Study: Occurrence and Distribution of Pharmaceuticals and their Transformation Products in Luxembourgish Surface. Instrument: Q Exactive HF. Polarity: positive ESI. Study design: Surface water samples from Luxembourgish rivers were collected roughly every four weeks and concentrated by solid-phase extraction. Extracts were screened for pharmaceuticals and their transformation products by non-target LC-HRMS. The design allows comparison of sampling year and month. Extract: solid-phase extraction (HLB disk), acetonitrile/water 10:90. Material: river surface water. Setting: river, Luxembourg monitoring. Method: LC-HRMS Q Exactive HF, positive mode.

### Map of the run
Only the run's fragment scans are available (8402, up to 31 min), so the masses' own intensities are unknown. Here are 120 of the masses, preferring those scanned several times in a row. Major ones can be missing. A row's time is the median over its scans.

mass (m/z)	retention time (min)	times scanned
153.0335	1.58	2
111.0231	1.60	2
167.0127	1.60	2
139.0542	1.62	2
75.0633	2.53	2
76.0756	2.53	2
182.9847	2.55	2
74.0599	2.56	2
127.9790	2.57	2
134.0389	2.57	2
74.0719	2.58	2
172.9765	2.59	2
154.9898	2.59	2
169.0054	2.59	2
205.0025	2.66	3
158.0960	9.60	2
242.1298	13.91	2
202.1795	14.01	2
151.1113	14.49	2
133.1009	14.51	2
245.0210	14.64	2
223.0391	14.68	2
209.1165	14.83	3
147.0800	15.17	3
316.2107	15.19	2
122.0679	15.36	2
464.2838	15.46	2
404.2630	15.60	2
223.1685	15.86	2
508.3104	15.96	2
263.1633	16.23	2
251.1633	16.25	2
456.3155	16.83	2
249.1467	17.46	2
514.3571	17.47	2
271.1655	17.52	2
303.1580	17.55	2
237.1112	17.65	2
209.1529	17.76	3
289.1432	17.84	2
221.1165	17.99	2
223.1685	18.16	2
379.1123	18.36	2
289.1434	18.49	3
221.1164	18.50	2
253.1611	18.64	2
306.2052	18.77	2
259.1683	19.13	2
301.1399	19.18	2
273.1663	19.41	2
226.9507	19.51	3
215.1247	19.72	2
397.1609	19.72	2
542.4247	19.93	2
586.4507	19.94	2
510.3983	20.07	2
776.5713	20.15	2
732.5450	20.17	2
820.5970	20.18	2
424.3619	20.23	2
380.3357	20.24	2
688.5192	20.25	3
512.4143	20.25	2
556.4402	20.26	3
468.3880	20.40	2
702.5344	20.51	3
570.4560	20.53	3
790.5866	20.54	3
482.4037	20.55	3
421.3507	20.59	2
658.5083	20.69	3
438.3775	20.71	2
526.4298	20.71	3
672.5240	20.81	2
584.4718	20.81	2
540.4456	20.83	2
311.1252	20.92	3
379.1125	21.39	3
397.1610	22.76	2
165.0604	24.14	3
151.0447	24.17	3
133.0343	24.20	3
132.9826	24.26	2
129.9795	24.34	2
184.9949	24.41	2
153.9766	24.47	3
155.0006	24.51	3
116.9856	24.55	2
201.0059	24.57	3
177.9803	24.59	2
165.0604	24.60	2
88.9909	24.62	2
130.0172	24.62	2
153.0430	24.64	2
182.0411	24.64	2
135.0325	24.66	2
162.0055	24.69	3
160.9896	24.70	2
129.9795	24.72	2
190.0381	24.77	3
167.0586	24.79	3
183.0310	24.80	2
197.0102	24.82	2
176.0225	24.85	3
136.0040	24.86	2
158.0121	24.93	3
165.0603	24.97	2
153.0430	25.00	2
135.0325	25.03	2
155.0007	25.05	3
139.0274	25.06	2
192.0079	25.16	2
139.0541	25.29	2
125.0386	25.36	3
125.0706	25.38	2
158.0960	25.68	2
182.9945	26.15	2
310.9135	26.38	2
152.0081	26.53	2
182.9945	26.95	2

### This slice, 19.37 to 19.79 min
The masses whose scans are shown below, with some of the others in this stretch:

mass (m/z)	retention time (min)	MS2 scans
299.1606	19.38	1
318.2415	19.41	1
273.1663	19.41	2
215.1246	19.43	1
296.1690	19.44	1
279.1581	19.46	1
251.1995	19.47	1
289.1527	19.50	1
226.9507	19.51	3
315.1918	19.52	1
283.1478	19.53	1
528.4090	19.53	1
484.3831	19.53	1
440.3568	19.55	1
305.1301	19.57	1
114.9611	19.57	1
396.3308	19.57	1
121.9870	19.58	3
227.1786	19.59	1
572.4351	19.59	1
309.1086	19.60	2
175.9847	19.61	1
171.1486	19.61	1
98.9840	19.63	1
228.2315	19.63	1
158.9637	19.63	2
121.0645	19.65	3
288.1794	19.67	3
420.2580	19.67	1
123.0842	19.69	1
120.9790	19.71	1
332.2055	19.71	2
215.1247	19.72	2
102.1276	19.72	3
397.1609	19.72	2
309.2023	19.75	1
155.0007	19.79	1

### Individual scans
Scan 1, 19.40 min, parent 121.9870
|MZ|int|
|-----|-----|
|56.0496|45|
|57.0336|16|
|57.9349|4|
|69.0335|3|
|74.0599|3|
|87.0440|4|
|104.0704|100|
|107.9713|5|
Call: Likely inorganic or metal-containing ion. A better scan would help confirm this. Confidence 0.78.

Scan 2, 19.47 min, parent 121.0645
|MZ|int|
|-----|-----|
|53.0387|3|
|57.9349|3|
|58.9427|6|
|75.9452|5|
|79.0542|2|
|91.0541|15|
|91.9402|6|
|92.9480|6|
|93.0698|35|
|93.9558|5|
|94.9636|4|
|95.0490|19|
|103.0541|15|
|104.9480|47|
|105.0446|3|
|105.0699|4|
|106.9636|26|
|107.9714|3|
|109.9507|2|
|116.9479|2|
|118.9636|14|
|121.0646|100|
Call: Ion formula C8H9O+; adduct and structure open. Possibly formed in the source.

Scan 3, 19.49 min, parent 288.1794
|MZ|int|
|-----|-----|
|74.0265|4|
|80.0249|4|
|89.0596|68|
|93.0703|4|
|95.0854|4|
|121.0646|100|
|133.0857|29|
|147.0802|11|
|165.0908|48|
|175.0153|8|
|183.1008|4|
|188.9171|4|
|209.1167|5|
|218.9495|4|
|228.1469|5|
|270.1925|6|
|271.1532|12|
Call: [M+NH4]+ of C14H22O5, probably 2-[2-[2-(2-phenoxyethoxy)ethoxy]ethoxy]ethanol, OCCOCCOCCOCCOc1ccccc1. Confidence 0.74. Likely class: Phenol ethers.
Ranked candidates for C14H22O5 [M+NH4]+: 2-[2-[2-(2-phenoxyethoxy)ethoxy]ethoxy]ethanol, OCCOCCOCCOCCOc1ccccc1: 74%; something else: 26%
Fragment ions: m/z 271.1532 C14H23O5+ (NH3 lost); m/z 209.1167 C12H17O3+ from *CCOCCOCCOc1ccccc1; m/z 183.1008 C10H15O3+ from *OCCOCCOc1ccccc1; m/z 147.0802 C10H11O+; m/z 133.0857 C6H13O3+ from *CCOCCOCCO; m/z 121.0646 C8H9O+ from *CCOc1ccccc1; m/z 93.0703 C7H9+ (C7H17NO5 lost); m/z 89.0596 C4H9O2+ from *CCOCCO

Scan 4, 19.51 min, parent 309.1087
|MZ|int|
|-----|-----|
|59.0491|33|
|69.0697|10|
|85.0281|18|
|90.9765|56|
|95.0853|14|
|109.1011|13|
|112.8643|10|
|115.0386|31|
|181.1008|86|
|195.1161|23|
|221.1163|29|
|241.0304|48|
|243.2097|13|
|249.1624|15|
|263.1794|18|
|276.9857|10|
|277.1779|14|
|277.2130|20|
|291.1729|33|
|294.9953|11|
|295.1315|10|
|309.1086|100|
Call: Best ion formula, uncertain: C14H22KO5+. Another ion of the same compound would help confirm this.

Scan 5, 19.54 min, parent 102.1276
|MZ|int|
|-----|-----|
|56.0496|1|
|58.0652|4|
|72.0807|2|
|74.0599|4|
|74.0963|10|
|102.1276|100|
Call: [M+H]+ of C6H15N, probably Triethylamine, CCN(CC)CC. Confidence 0.76. Likely class: Organonitrogen compounds.
Ranked candidates for C6H15N [M+H]+: Triethylamine, CCN(CC)CC: 76%; something else: 24%
Fragment ions: m/z 102.1276 C6H16N+ precursor; m/z 74.0963 C4H12N+ (C2H4 lost); m/z 72.0807 C4H10N+ (C2H6 lost); m/z 58.0652 C3H8N+ (C3H8 lost)

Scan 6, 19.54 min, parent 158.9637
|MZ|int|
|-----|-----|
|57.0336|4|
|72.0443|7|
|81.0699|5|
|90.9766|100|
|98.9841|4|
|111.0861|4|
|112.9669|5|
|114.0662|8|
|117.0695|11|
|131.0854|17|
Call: Likely salt cluster ion. Confidence 0.80.

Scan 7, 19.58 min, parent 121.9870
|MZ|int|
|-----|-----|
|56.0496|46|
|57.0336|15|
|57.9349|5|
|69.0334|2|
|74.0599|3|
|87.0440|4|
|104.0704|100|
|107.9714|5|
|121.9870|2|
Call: Likely inorganic or metal-containing ion. A better scan would help confirm this. Confidence 0.78.

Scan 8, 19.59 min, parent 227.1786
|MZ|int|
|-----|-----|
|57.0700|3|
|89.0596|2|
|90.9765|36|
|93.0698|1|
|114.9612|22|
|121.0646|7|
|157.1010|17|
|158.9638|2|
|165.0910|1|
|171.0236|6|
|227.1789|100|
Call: Ion formula C17H23+; adduct and structure open. A better scan would help confirm this.

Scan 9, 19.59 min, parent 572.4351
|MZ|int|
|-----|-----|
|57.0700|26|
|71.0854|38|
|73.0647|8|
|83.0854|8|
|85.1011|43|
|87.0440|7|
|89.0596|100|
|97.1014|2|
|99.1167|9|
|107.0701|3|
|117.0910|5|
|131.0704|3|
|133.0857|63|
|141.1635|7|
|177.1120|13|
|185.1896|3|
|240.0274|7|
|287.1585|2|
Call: [M+NH4]+ of C28H58O10; a weak lead is CCCCCCCCCCOCCOCCOCCOCCOCCOCCOCCOCCOCCO or something close to it. Confidence 0.53. Likely class: Organooxygen compounds.
Fragment ions: m/z 177.1120 C8H17O4+; m/z 141.1635 C10H21+; m/z 133.0857 C6H13O3+; m/z 117.0910 C6H13O2+; m/z 99.1167 C7H15+; m/z 89.0596 C4H9O2+; m/z 87.0440 C4H7O2+; m/z 85.1011 C6H13+; m/z 83.0854 C6H11+; m/z 73.0647 C4H9O+; m/z 71.0854 C5H11+; m/z 57.0700 C4H9+

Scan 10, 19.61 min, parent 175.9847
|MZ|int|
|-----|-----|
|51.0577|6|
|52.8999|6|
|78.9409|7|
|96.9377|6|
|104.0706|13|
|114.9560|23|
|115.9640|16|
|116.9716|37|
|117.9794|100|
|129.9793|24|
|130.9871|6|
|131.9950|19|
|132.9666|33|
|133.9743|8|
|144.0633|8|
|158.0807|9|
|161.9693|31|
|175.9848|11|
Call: Likely inorganic or metal-containing ion. Confidence 0.80.

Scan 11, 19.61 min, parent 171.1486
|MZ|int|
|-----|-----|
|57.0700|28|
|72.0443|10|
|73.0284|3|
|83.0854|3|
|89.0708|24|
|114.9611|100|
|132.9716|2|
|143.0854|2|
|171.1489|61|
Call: Best ion formula, uncertain: C9H19N2O+.

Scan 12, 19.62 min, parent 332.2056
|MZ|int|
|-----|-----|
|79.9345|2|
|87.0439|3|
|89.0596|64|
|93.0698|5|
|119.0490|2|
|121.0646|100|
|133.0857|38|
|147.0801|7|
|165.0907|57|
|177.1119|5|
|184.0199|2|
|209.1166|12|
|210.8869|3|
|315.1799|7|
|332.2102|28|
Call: [M+NH4]+ of C16H26O6, probably 2-[2-[2-[2-(2-phenoxyethoxy)ethoxy]ethoxy]ethoxy]ethanol, OCCOCCOCCOCCOCCOc1ccccc1. Confidence 0.76. Likely class: Phenol ethers.
Ranked candidates for C16H26O6 [M+NH4]+: 2-[2-[2-[2-(2-phenoxyethoxy)ethoxy]ethoxy]ethoxy]ethanol, OCCOCCOCCOCCOCCOc1ccccc1: 76%; something else: 24%
Fragment ions: m/z 332.2102 C16H30NO6+ precursor; m/z 315.1799 C16H27O6+ (NH3 lost); m/z 177.1119 C8H17O4+ from *CCOCCOCCOCCO; m/z 165.0907 C10H13O2+ from *CCOCCOc1ccccc1; m/z 147.0801 C10H11O+; m/z 133.0857 C6H13O3+ from *CCOCCOCCO; m/z 121.0646 C8H9O+ from *CCOc1ccccc1; m/z 93.0698 C7H9+; m/z 89.0596 C4H9O2+ from *CCOCCO

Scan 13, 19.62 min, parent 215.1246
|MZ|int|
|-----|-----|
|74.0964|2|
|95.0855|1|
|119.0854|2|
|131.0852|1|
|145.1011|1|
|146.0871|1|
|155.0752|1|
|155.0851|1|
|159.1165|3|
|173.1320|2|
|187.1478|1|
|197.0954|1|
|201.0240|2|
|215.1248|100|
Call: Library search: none. No confident formula.

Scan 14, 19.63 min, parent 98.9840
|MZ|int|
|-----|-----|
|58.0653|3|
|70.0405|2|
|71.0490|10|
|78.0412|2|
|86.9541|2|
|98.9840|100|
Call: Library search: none. No confident formula.

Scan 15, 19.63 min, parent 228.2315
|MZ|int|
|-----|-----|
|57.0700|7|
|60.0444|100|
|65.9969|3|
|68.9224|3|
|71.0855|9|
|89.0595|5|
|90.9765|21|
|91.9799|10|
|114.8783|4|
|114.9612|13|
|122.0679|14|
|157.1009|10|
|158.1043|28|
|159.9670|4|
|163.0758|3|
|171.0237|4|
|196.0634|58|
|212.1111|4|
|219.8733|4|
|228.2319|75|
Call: Ion C14H30NO+, likely [M+H]+ of C14H29NO; structure open.

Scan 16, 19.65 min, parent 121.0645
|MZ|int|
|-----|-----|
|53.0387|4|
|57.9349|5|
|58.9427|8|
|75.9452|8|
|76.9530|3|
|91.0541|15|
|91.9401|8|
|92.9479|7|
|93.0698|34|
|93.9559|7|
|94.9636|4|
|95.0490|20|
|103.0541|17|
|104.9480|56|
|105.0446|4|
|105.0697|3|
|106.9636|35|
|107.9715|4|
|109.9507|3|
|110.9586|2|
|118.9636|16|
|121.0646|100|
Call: Best ion formula, uncertain: C8H9O+.

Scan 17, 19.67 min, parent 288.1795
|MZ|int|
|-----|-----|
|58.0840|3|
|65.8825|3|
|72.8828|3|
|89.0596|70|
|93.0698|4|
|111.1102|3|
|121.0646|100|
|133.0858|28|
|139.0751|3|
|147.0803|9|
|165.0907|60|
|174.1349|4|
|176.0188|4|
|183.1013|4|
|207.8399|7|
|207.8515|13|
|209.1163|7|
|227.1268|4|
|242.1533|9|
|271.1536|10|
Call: [M+NH4]+ of C14H22O5, probably 2-[2-[2-(2-phenoxyethoxy)ethoxy]ethoxy]ethanol, OCCOCCOCCOCCOc1ccccc1. Confidence 0.74. Likely class: Phenol ethers.
Ranked candidates for C14H22O5 [M+NH4]+: 2-[2-[2-(2-phenoxyethoxy)ethoxy]ethoxy]ethanol, OCCOCCOCCOCCOc1ccccc1: 74%; something else: 26%
Fragment ions: m/z 271.1536 C14H23O5+ (NH3 lost); m/z 227.1268 C12H19O4+ from *OCCOCCOCCOc1ccccc1; m/z 209.1163 C12H17O3+ from *CCOCCOCCOc1ccccc1; m/z 183.1013 C10H15O3+ from *OCCOCCOc1ccccc1; m/z 147.0803 C10H11O+; m/z 133.0858 C6H13O3+ from *CCOCCOCCO; m/z 121.0646 C8H9O+ from *CCOc1ccccc1; m/z 89.0596 C4H9O2+ from *CCOCCO

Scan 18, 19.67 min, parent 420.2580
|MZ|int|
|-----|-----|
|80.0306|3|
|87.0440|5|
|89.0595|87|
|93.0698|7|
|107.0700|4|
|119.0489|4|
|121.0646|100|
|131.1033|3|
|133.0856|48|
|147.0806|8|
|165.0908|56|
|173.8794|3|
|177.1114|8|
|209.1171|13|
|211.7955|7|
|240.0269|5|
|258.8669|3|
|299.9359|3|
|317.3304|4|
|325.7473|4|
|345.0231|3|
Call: [M+NH4]+ of C20H34O8, probably OCCOCCOCCOCCOCCOCCOCCOc1ccccc1. Confidence 0.77. Likely class: Phenol ethers.
Ranked candidates for C20H34O8 [M+NH4]+: OCCOCCOCCOCCOCCOCCOCCOc1ccccc1: 77%; something else: 23%
Fragment ions: m/z 209.1171 C12H17O3+ from *CCOCCOCCOc1ccccc1; m/z 177.1114 C8H17O4+ from *CCOCCOCCOCCO; m/z 165.0908 C10H13O2+ from *CCOCCOc1ccccc1; m/z 147.0806 C10H11O+; m/z 133.0856 C6H13O3+ from *CCOCCOCCO; m/z 121.0646 C8H9O+ from *CCOc1ccccc1; m/z 107.0700 C4H11O3+ from *OCCOCCO; m/z 93.0698 C7H9+; m/z 89.0595 C4H9O2+ from *CCOCCO; m/z 87.0440 C4H7O2+

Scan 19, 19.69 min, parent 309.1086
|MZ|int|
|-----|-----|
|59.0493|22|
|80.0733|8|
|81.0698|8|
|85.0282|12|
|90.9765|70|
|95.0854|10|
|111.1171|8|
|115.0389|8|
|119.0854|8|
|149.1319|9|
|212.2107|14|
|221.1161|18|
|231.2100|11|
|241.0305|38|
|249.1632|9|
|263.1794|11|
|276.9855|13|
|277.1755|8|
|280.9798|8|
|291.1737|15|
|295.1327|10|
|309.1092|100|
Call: Best ion formula, uncertain: C14H22KO5+. Another ion of the same compound would help confirm this.

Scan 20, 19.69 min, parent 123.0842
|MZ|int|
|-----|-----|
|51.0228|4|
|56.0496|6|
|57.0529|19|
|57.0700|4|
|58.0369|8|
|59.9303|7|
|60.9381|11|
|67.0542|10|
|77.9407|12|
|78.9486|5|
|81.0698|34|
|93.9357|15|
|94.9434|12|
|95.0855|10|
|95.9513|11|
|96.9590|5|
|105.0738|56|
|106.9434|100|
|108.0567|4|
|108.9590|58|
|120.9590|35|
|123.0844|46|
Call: Likely inorganic or metal-containing ion. A better scan would help confirm this. Confidence 0.78.

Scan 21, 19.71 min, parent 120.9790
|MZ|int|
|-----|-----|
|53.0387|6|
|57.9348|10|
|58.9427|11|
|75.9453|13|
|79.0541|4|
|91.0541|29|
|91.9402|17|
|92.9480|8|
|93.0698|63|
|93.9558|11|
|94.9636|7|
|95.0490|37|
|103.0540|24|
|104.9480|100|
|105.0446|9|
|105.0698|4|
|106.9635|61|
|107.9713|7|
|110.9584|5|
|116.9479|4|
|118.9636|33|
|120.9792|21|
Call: Probably not a sample metabolite as such: nickel adduct ion, NiC2H7O2+. Confidence 0.88.

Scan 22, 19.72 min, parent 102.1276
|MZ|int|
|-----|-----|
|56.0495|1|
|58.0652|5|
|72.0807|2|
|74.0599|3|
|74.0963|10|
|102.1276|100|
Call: [M+H]+ of C6H15N, probably Triethylamine, CCN(CC)CC. Confidence 0.76. Likely class: Organonitrogen compounds.
Ranked candidates for C6H15N [M+H]+: Triethylamine, CCN(CC)CC: 76%; something else: 24%
Fragment ions: m/z 102.1276 C6H16N+ precursor; m/z 74.0963 C4H12N+ (C2H4 lost); m/z 72.0807 C4H10N+ (C2H6 lost); m/z 58.0652 C3H8N+ (C3H8 lost)

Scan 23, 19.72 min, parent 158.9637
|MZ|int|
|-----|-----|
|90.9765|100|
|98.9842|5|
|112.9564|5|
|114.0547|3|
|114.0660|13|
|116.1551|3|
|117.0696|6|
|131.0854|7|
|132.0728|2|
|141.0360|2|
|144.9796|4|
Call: Likely salt cluster ion. Confidence 0.80.

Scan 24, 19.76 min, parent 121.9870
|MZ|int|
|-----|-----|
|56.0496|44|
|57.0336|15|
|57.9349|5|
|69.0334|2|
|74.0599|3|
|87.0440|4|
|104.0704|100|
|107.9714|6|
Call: Likely inorganic or metal-containing ion. A better scan would help confirm this. Confidence 0.78.

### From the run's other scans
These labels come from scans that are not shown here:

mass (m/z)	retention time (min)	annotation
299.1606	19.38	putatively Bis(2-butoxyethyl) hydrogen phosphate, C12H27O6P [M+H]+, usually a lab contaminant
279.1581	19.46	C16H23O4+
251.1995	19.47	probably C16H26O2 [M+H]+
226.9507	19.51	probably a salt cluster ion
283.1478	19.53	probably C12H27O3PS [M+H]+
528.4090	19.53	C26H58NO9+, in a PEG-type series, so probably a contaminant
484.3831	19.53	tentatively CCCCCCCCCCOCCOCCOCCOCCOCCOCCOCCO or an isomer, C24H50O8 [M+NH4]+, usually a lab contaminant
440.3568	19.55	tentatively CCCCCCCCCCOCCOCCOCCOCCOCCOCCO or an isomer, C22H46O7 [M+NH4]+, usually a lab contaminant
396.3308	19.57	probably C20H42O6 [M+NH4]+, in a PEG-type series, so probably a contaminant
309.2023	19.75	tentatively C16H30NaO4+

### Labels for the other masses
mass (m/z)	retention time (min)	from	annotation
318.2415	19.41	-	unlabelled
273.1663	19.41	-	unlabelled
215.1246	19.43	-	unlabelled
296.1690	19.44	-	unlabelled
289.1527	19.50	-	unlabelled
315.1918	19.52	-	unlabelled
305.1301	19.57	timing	probably [M+Na]+ of the molecule that gives 283.1478 (C12H27O3PS)
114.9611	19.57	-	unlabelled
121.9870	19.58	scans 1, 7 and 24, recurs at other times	probably an inorganic or metal-containing ion (perhaps background, or a peak's tail)
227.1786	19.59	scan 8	probably C17H23+
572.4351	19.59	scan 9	tentatively CCCCCCCCCCOCCOCCOCCOCCOCCOCCOCCOCCOCCO or an isomer, C28H58O10 [M+NH4]+, usually a lab contaminant
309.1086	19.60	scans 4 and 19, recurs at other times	tentatively C14H22KO5+ (perhaps background, or a peak's tail)
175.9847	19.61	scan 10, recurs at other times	probably an inorganic or metal-containing ion (perhaps background, or a peak's tail)
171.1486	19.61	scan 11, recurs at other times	tentatively C9H19N2O+ (perhaps background, or a peak's tail)
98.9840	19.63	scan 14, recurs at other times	unlabelled (perhaps background, or a peak's tail)
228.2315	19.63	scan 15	probably C14H29NO [M+H]+
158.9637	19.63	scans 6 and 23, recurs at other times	probably a salt cluster ion (perhaps background, or a peak's tail)
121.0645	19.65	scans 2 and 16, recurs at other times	probably C8H9O+ (perhaps background, or a peak's tail)
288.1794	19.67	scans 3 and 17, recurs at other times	likely 2-[2-[2-(2-phenoxyethoxy)ethoxy]ethoxy]ethanol, C14H22O5 [M+NH4]+, usually a lab contaminant (perhaps background, or a peak's tail)
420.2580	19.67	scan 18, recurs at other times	likely OCCOCCOCCOCCOCCOCCOCCOc1ccccc1, C20H34O8 [M+NH4]+, usually a lab contaminant (perhaps background, or a peak's tail)
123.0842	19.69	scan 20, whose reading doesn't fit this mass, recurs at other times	unlabelled (perhaps background, or a peak's tail)
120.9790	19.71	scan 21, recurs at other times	probably a nickel adduct ion (perhaps background, or a peak's tail)
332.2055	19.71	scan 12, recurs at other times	likely 2-[2-[2-[2-(2-phenoxyethoxy)ethoxy]ethoxy]ethoxy]ethanol, C16H26O6 [M+NH4]+, usually a lab contaminant (perhaps background, or a peak's tail)
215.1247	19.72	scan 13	unlabelled
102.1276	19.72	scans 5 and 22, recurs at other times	likely Triethylamine, C6H15N [M+H]+, usually a lab contaminant (perhaps background, or a peak's tail)
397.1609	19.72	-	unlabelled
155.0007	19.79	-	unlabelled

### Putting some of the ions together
- At 19.53 min, 2 masses probably come from one molecule, C12H27O3PS: 283.1478 [M+H]+ and 305.1301 [M+Na]+.